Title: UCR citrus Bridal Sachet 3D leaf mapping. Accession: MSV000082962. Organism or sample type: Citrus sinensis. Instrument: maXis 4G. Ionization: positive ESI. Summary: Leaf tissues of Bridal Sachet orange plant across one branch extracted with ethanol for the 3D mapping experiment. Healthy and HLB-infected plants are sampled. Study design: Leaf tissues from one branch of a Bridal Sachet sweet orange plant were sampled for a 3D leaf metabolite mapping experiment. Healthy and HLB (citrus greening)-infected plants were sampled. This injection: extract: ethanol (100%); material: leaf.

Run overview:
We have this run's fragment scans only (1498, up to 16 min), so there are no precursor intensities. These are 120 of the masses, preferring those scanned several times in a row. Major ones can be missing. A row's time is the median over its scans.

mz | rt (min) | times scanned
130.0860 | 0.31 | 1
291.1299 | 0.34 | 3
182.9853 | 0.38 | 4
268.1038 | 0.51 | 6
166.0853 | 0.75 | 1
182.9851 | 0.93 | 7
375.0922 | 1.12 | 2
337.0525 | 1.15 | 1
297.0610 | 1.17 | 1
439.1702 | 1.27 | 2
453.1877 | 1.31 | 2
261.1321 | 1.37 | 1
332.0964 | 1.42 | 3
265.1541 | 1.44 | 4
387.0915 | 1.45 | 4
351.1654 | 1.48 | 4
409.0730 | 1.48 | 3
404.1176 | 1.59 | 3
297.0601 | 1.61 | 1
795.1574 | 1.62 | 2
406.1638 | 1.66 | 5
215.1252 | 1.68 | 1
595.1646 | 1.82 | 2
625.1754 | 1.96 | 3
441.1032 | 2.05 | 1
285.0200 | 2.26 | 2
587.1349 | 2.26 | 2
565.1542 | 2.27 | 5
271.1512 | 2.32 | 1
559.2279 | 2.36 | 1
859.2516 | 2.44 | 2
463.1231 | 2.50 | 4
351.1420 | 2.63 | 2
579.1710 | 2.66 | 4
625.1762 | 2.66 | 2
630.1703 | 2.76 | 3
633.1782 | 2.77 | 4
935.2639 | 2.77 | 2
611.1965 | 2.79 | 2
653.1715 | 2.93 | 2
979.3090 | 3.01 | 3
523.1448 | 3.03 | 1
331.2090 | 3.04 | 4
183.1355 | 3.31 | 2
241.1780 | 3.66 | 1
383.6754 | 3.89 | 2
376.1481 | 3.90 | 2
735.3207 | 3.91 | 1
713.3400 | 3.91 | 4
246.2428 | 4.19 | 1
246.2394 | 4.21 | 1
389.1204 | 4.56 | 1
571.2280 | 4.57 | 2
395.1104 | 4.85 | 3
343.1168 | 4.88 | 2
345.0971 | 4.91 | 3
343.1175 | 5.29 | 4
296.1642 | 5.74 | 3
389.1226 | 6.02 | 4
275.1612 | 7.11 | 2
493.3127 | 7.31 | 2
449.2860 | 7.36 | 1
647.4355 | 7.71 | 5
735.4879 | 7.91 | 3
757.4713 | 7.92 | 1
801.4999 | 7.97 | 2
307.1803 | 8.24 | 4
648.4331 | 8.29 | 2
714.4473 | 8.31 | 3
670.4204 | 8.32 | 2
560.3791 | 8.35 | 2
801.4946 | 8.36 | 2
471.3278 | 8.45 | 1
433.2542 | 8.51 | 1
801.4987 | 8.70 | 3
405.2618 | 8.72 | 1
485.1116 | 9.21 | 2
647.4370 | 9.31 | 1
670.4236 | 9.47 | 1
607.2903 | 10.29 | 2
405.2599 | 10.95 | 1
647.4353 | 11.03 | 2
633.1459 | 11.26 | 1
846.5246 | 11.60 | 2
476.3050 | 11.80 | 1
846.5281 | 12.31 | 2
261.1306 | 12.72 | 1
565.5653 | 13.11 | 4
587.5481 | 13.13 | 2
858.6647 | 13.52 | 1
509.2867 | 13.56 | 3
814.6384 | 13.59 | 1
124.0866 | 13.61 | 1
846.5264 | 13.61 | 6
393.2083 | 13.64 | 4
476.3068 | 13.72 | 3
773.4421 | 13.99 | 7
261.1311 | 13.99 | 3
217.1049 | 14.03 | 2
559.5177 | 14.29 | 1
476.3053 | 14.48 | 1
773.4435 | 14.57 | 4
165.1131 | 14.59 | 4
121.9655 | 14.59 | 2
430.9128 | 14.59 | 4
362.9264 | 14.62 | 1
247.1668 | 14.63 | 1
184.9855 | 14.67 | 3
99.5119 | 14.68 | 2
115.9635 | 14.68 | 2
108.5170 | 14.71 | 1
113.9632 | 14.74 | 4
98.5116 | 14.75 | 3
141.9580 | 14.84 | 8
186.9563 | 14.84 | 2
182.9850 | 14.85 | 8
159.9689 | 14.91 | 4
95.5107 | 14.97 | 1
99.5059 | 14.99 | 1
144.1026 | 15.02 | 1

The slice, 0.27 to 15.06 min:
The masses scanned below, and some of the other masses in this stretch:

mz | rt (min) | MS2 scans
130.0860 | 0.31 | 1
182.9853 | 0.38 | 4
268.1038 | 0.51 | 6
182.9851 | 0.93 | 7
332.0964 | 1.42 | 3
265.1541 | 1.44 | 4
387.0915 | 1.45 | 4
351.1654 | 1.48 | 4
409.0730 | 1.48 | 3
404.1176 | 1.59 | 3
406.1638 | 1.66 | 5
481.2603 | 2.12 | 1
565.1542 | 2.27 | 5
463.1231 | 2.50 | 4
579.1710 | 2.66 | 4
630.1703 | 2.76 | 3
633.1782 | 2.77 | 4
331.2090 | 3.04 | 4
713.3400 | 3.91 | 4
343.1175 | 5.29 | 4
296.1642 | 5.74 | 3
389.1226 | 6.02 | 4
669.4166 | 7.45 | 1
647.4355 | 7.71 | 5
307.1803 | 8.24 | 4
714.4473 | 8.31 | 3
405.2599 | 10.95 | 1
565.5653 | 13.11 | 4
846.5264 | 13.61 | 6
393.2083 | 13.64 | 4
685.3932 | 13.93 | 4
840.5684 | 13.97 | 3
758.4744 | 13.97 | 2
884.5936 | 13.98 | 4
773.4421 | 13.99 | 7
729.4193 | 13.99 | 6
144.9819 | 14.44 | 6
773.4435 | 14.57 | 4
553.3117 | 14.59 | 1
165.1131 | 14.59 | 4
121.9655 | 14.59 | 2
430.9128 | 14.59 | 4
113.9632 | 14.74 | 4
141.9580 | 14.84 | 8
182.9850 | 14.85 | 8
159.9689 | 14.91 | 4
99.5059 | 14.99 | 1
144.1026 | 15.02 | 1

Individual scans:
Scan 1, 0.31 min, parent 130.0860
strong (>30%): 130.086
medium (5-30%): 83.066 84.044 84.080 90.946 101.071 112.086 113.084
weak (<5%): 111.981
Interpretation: Ion C6H12NO2+, likely [M+H]+ of C6H11NO2; structure open. Estimated probability 0.90.
Chance of each structure for C6H11NO2 [M+H]+: 17% Pipecolic acid, O=C(O)C1CCCCN1; 5% cycloleucine, NC1(C(=O)O)CCCC1; 5% N-Methyl-L-proline, CN1CCCC1C(=O)O; 73% none of these
Fragment ions: m/z 84.044 C4H6NO+; m/z 84.080 C5H10N+; m/z 130.086 precursor

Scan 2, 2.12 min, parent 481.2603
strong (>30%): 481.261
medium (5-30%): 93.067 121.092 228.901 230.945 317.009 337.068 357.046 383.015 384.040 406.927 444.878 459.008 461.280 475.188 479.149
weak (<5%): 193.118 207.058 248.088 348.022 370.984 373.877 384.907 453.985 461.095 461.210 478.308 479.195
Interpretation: Ion formula probably C20H42NaO11+. Another ion of the same compound would help confirm this.

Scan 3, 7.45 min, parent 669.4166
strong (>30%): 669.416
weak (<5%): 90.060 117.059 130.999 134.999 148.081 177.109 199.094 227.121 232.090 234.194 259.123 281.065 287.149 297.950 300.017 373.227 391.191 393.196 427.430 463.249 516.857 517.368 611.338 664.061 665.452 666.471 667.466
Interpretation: Ion formula probably C34H62NaO11+. Another ion of the same compound would help confirm this.

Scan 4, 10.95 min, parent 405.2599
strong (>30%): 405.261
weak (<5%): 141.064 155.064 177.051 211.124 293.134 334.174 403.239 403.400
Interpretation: Composition C22H38NaO5+; not identified further. Another ion of the same compound would help confirm this.

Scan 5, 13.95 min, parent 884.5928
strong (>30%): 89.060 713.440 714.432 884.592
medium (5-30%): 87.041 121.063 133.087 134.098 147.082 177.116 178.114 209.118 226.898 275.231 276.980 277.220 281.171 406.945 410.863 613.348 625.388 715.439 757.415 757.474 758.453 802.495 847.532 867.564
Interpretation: Losses from the precursor: NH3 to 867.564. Low-mass fragments fit 89.060 C4H9O2+. Commonly read as 89.060 (polyethylene glycol unit), though other structures fit.

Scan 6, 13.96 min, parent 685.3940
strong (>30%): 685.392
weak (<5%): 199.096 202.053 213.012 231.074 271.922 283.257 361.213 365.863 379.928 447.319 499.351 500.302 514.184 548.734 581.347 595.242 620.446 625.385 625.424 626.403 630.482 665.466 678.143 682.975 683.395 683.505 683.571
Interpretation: Composition C34H62KO11+; not identified further. Another ion of the same compound would help confirm this.

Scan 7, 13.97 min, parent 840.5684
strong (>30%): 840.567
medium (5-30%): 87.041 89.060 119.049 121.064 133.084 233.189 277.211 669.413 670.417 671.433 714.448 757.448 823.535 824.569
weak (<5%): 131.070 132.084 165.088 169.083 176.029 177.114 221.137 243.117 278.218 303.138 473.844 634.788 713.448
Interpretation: Ion formula probably C42H82NO15+. Estimated probability 0.58.
Chance of each structure for C42H78O15 [M+NH4]+: 8% Triton X-100.14, CC(C)(C)CC(C)(C)c1ccc(OCCOCCOCCOCCOCCOCCOCCOCCOCCOCCOCCOCCOCCOCCO)cc1; 6% CCCCCCCCc1ccc(OCCOCCOCCOCCOCCOCCOCCOCCOCCOCCOCCOCCOCCOCCO)cc1; 86% none of these
Fragment ions: m/z 89.060 C4H9O2+; m/z 119.049 C8H7O+; m/z 121.064 C8H9O+; m/z 131.070 C6H11O3+; m/z 133.084 C6H13O3+; m/z 221.137 C10H21O5+; m/z 243.117 C19H15+; m/z 303.138 C21H19O2+; m/z 823.535 C42H79O15+; m/z 840.567 precursor

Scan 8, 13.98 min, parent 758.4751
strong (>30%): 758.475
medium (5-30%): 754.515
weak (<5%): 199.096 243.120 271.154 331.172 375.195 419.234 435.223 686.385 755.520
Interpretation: Composition C32H72NO18+; not identified further. Another ion of the same compound would help confirm this.

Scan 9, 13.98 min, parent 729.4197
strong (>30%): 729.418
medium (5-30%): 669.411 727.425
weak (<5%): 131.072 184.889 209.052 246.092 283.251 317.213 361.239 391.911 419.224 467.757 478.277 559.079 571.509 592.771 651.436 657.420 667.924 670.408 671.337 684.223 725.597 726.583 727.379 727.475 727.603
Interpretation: Composition C36H66KO12+; not identified further. Another ion of the same compound would help confirm this.

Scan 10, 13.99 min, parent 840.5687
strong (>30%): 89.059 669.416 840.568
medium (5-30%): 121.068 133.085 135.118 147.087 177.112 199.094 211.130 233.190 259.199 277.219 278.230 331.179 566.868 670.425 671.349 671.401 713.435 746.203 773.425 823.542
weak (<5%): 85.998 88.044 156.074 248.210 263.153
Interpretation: Composition C42H82NO15+; not identified further. A better scan would help confirm this. Estimated probability 0.91.
Fragment ions: m/z 89.059 C4H9O2+; m/z 133.085 C6H13O3+; m/z 177.112 C8H17O4+; m/z 199.094 C10H15O4+; m/z 278.230 C14H32NO4+; m/z 713.435 C34H65O15+; m/z 823.542 C42H79O15+; m/z 840.568 precursor

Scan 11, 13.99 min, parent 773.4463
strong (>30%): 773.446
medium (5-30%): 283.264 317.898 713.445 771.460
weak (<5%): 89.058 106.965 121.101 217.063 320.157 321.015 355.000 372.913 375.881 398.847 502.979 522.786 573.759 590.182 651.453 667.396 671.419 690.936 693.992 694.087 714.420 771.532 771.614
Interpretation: Ion formula probably C41H66NaO12+. A better scan would help confirm this.

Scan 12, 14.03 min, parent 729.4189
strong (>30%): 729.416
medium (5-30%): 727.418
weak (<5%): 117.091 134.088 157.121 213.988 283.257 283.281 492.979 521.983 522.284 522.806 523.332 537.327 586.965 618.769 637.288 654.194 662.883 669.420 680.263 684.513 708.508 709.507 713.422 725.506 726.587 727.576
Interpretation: Composition C36H66KO12+; not identified further. Another ion of the same compound would help confirm this.

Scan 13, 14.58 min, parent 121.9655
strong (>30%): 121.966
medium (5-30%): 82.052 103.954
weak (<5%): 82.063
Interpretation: Likely inorganic or metal-containing ion. A better scan would help confirm this. Estimated probability 0.78.

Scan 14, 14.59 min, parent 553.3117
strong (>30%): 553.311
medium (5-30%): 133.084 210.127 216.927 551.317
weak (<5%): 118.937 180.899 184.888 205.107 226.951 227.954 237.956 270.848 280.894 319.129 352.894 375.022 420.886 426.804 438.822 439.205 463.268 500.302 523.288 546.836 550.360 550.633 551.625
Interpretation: Ion formula probably C28H50KO8+. Another ion of the same compound would help confirm this.

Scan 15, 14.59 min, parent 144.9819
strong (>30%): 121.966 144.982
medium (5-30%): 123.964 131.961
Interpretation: Likely inorganic or metal-containing ion. Estimated probability 0.80.

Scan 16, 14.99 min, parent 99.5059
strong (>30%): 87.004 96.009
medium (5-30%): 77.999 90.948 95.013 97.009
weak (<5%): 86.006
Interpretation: Unassigned.

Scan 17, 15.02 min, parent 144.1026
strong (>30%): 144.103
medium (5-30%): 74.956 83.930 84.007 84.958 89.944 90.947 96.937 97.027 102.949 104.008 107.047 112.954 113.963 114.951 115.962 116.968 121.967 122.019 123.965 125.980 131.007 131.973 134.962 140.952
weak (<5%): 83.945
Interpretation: Ion formula probably C7H14NO2+. A better scan would help confirm this. Some main peaks are unassigned, so the spectrum may be mixed.

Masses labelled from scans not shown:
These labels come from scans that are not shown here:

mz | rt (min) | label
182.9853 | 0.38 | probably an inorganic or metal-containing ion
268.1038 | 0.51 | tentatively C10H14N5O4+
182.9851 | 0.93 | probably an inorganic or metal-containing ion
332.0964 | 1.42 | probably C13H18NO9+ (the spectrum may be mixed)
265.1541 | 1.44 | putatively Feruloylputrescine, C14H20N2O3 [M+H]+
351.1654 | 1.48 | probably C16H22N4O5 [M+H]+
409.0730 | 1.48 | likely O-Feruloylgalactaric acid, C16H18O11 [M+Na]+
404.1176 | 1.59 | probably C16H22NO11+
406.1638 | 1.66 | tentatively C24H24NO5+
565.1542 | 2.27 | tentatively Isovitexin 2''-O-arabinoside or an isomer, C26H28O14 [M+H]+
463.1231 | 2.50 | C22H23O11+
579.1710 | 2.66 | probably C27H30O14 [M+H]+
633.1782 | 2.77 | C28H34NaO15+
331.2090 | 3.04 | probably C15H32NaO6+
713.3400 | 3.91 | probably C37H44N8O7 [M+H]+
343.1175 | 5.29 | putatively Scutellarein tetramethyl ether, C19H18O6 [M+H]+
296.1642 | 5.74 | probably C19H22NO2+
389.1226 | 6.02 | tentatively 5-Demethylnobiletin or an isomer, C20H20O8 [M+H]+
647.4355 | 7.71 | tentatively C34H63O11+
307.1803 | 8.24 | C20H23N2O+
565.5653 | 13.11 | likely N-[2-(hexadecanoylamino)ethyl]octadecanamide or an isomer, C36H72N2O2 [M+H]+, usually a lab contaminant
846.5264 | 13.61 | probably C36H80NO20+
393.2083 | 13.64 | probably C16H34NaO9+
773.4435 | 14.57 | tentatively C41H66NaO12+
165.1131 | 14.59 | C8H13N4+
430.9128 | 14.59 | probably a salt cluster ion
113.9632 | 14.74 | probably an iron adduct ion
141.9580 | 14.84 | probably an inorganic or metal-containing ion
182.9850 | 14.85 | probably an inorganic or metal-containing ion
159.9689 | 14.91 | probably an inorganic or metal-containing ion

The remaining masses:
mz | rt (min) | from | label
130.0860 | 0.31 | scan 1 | probably C6H11NO2 [M+H]+
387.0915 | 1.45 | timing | probably [M+H]+ of the molecule that gives 409.0730 (likely O-Feruloylgalactaric acid)
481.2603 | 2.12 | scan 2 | tentatively C20H42NaO11+
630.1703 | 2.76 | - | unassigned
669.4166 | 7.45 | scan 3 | tentatively C34H62NaO11+
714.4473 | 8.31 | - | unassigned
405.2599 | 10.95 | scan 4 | probably C22H38NaO5+
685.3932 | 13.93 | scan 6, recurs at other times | probably C34H62KO11+ (perhaps background, or a peak's tail)
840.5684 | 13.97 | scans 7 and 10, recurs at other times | tentatively C42H82NO15+ (perhaps background, or a peak's tail)
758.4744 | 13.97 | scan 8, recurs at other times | probably C32H72NO18+ (perhaps background, or a peak's tail)
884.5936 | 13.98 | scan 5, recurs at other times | unassigned (perhaps background, or a peak's tail)
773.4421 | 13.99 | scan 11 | tentatively C41H66NaO12+
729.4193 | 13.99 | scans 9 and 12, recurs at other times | probably C36H66KO12+ (perhaps background, or a peak's tail)
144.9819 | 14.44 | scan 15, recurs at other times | probably an inorganic or metal-containing ion (perhaps background, or a peak's tail)
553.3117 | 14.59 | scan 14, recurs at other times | tentatively C28H50KO8+ (perhaps background, or a peak's tail)
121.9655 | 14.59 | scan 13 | probably an inorganic or metal-containing ion
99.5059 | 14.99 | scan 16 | unassigned
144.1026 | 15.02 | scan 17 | tentatively C7H14NO2+ (the spectrum may be mixed)

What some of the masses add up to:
- At 1.48 min, 2 masses probably come from one molecule, likely O-Feruloylgalactaric acid (C16H18O11): 409.0730 [M+Na]+ and 387.0915 [M+H]+.